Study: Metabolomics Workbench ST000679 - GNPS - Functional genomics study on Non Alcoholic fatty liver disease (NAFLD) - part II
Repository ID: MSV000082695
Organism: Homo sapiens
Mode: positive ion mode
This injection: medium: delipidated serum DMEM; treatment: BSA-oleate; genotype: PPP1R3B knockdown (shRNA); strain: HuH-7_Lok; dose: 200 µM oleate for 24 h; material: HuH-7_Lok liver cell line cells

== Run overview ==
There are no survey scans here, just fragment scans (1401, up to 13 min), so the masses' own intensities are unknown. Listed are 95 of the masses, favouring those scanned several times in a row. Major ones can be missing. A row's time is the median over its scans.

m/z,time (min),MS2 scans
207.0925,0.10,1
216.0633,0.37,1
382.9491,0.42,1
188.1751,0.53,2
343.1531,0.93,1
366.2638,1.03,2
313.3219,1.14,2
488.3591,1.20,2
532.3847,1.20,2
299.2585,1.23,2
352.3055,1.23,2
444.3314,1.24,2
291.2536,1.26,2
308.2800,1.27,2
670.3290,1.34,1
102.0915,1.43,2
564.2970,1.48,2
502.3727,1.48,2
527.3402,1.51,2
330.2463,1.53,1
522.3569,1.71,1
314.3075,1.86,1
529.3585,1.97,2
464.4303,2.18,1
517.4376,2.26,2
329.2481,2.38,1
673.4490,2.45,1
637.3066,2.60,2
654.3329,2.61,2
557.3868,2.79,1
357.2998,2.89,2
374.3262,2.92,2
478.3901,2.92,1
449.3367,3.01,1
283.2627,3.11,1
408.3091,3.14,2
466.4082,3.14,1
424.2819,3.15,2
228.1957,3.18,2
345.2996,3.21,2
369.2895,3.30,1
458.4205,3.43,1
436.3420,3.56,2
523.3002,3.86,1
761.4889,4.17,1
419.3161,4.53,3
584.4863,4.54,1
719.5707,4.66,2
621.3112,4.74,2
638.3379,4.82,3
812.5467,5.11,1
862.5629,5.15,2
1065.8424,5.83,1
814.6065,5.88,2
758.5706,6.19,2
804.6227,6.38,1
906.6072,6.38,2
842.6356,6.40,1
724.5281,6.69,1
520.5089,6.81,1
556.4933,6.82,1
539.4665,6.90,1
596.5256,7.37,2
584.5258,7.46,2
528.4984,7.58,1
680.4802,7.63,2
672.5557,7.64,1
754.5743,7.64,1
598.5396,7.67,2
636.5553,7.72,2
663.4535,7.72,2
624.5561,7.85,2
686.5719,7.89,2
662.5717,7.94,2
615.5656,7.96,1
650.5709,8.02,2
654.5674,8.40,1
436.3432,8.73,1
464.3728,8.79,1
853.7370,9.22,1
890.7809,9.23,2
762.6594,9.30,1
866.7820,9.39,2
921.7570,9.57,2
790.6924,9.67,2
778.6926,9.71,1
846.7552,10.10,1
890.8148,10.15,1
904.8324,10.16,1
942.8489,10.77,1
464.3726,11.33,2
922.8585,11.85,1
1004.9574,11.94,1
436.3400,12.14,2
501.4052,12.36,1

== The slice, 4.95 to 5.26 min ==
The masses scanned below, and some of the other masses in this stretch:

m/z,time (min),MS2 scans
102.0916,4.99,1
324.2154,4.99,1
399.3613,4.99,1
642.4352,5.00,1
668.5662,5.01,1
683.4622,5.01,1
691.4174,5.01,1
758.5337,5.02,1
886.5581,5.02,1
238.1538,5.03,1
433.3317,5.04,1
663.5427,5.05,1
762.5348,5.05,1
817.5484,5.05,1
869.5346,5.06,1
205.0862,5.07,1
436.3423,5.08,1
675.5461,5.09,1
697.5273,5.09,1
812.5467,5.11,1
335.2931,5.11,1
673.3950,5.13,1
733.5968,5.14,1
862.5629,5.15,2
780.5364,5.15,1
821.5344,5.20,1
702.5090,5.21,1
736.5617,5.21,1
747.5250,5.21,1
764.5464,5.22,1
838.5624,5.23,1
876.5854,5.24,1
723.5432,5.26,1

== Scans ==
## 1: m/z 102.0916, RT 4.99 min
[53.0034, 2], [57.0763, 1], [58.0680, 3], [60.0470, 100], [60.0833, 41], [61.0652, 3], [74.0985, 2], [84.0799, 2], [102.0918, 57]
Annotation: Tentative composition C5H12NO+.

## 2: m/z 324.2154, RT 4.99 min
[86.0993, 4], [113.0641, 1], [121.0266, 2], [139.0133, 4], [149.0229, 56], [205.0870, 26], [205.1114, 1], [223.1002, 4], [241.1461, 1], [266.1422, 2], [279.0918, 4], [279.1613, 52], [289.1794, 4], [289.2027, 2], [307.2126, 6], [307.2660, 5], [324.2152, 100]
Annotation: Tentative composition C18H30NO4+. A better scan would help confirm this.

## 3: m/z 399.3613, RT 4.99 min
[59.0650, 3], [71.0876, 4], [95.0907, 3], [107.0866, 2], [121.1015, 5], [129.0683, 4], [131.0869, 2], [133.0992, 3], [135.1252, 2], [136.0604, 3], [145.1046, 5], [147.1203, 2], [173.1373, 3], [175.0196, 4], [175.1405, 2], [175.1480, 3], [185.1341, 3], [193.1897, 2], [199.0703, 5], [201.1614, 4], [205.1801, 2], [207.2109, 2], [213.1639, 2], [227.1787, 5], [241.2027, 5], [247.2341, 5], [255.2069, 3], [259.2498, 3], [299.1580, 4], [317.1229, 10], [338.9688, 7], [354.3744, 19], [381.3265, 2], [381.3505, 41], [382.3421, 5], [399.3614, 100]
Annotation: Tentative composition C28H47O+.

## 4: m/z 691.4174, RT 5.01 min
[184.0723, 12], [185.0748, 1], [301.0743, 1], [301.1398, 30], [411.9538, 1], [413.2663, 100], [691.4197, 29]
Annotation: Likely formula C40H60O8 ([M+Na]+, ion C40H60NaO8+). Confidence 0.75.
Peak assignments: 691.4197: precursor | 413.2663: C24H38NaO4+ | 301.1398: C16H22NaO4+

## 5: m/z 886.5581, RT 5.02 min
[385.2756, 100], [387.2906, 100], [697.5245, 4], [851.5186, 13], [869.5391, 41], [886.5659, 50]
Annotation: Likely formula C50H77O10P ([M+NH4]+, ion C50H81NO10P+). Confidence 0.98.
Peak assignments: 886.5659: precursor | 851.5186: C50H76O9P+ | 387.2906: C25H39O3+ | 385.2756: C25H37O3+

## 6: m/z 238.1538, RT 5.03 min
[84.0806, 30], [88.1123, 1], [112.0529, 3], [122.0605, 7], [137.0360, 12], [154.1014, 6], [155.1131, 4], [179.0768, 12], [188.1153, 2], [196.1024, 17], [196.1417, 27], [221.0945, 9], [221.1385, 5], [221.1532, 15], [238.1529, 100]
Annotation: Small ions: 122.0605 C7H8NO+, 84.0806 C5H10N+. Often a marker: 84.0806 (lysine or pipecolate immonium); isomers are possible. Formula: undetermined. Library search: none.

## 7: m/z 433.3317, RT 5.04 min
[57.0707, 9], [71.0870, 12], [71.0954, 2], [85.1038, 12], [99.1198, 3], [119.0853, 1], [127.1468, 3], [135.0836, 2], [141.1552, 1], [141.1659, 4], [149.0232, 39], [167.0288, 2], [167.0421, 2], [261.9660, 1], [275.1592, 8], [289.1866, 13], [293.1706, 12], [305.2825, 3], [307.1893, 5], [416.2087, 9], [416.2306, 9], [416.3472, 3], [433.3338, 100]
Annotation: The ion is C27H45O4+. A better scan would help confirm this.

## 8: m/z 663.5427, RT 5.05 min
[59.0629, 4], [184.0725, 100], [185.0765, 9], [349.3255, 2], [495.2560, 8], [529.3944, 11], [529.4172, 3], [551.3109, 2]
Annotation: Level 3: SM 31:0;O2 | C36H75N2O6P | [M+H]+. Sum composition; the individual chains are not resolved.
Peak assignments: 184.0725: C5H15NO4P+

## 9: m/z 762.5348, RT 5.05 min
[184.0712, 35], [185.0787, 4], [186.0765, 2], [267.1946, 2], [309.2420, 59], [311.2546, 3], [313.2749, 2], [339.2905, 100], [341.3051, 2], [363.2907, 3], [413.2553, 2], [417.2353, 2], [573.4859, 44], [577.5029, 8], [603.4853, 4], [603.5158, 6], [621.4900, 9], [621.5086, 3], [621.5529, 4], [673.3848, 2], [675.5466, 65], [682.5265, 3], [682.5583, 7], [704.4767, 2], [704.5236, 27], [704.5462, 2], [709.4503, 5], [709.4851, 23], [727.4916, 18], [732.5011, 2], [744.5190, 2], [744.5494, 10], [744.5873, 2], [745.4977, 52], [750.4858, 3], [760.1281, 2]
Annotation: The ion is C40H77NO10P+. Confidence 0.98.
Peak assignments: 745.4977: C40H74O10P+ | 727.4916: C40H72O9P+ | 709.4851: C40H70O8P+ | 704.5236: C38H75NO8P+ | 682.5583: C40H76NO7+ | 577.5029: C33H69O7+ | 573.4859: C37H65O4+ | 339.2905: C21H39O3+ | 309.2420: C19H33O3+

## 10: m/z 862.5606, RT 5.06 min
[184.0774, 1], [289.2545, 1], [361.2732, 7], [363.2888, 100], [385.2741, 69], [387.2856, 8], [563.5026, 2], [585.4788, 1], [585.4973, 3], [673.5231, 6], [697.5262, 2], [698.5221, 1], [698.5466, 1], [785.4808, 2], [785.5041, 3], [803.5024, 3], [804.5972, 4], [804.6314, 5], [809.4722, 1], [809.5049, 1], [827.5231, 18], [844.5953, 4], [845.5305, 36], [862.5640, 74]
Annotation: Tentative composition C48H81NO10P+.
Peak assignments: 862.5640: precursor | 845.5305: C48H78O10P+ | 827.5231: C48H76O9P+ | 385.2741: C25H37O3+ | 363.2888: C23H39O3+ | 361.2732: C23H37O3+

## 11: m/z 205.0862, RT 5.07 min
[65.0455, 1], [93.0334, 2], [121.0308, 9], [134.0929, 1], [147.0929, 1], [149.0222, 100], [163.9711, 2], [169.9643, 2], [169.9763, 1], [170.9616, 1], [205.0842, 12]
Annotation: Tentative composition C12H13O3+. May be an in-source fragment.

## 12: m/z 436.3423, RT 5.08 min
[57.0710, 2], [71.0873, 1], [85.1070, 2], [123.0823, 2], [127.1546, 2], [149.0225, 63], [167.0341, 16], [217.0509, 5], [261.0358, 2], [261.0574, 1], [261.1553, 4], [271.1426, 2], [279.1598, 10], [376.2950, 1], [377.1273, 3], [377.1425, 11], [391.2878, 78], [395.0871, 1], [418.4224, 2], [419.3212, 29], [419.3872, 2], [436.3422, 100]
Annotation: The ion is C26H46NO4+. A better scan would help confirm this.

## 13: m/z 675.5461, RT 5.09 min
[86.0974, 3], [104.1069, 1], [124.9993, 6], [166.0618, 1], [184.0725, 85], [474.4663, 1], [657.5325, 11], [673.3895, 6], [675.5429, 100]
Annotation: SM 32:1;O2, C37H75N2O6P, [M+H]+; sphingomyelin by its class-specific fragments.
Peak assignments: 675.5429: precursor | 657.5325: C37H74N2O5P+ | 184.0725: C5H15NO4P+ | 124.9993: C2H6O4P+

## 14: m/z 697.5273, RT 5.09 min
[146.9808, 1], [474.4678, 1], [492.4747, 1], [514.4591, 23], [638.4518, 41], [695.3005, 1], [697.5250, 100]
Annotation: Comes out with scan 13, and the two masses fit one molecule, C37H75N2O6P, as [M+H]+ there and [M+Na]+ here. [M+Na]+ of SM 32:1;O2, C37H75N2O6P. Confidence 0.96.
Peak assignments: 697.5250: precursor | 638.4518: C34H66NNaO6P+

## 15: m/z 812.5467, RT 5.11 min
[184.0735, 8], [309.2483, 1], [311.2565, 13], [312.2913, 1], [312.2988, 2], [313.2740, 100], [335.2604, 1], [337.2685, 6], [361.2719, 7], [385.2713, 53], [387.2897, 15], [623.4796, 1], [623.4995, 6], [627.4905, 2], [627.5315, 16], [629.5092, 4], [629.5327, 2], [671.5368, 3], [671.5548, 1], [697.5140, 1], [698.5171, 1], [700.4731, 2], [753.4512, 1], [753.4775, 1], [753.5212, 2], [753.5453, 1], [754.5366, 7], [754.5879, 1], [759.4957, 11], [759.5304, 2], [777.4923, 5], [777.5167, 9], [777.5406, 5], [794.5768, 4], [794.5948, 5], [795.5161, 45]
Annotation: The ion is C44H79NO10P+. Confidence 0.99.
Peak assignments: 795.5161: C44H76O10P+ | 759.4957: C44H72O8P+ | 754.5366: C42H77NO8P+ | 627.5315: C41H71O4+ | 387.2897: C25H39O3+ | 385.2713: C18H42O6P+ | 361.2719: C23H37O3+ | 313.2740: C19H37O3+ | 311.2565: C19H35O3+ | 184.0735: C5H15NO4P+

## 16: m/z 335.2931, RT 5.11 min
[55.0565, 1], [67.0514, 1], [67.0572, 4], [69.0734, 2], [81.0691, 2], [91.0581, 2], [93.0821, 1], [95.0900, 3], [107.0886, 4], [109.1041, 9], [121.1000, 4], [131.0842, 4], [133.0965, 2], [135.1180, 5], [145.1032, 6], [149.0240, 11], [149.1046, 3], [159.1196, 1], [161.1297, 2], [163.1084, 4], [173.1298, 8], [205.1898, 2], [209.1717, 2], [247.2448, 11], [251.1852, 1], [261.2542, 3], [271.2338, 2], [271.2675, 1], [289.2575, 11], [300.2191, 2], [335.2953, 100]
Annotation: Tentative composition C22H39O2+. A better scan would help confirm this.

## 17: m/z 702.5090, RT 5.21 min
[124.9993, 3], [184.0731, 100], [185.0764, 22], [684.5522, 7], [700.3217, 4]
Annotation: Level 3: PC 30:2 | C38H72NO8P | [M+H]+.
Peak assignments: 184.0731: C5H15NO4P+

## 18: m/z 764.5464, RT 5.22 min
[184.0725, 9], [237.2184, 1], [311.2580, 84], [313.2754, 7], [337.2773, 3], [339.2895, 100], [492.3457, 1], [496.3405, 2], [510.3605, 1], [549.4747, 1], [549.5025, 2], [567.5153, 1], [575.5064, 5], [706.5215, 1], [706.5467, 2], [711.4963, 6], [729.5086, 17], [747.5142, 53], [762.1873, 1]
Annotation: Tentative composition C40H79NO10P+.
Peak assignments: 747.5142: C40H76O10P+ | 729.5086: C40H74O9P+ | 711.4963: C40H72O8P+ | 575.5064: C37H67O4+ | 339.2895: C21H39O3+ | 313.2754: C19H37O3+ | 311.2580: C19H35O3+ | 184.0725: C5H15NO4P+

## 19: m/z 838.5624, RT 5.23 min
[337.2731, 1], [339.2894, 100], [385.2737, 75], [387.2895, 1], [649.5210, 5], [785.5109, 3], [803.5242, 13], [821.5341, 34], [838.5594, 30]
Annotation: Tentative composition C46H81NO10P+.
Peak assignments: 838.5594: precursor | 821.5341: C46H78O10P+ | 803.5242: C46H76O9P+ | 339.2894: C21H39O3+

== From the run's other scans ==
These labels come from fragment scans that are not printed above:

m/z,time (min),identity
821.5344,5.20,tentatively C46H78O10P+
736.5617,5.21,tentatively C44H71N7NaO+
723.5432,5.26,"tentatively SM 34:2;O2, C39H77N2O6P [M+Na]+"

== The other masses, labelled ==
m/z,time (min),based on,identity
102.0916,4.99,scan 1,tentatively C5H12NO+
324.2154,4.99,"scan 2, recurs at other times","tentatively C18H30NO4+ (perhaps background, or a peak's tail)"
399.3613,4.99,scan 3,tentatively C28H47O+
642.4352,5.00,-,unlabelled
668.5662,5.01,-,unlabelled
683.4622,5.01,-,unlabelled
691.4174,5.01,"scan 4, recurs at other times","probably C40H60O8 [M+Na]+ (perhaps background, or a peak's tail)"
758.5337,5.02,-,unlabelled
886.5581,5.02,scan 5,probably C50H77O10P [M+NH4]+
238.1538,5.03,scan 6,unlabelled
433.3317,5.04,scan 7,probably C27H45O4+
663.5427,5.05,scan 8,"SM 31:0;O2, C36H75N2O6P [M+H]+"
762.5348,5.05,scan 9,C40H77NO10P+
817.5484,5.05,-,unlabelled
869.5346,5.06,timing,probably [M+H]+ of the molecule that gives 886.5581 (C50H77O10P)
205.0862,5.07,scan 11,tentatively C12H13O3+
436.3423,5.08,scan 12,probably C26H46NO4+
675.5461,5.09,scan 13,"SM 32:1;O2, C37H75N2O6P [M+H]+"
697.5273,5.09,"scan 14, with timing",probably [M+Na]+ of the molecule that gives 675.5461 (SM 32:1;O2)
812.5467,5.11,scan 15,C44H79NO10P+
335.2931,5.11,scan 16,tentatively C22H39O2+
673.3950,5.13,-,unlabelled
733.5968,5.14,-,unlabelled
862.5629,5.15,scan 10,tentatively C48H81NO10P+
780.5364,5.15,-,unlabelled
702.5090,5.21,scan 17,"PC 30:2, C38H72NO8P [M+H]+"
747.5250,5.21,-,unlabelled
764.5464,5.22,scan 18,tentatively C40H79NO10P+
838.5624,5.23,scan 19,tentatively C46H81NO10P+
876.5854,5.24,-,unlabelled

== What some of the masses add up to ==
- At 5.02 min, 2 masses probably come from one molecule, C50H77O10P: 886.5581 [M+NH4]+ and 869.5346 [M+H]+.
- At 5.09 min, 2 masses probably come from one molecule, SM 32:1;O2 (C37H75N2O6P): 675.5461 [M+H]+ and 697.5273 [M+Na]+.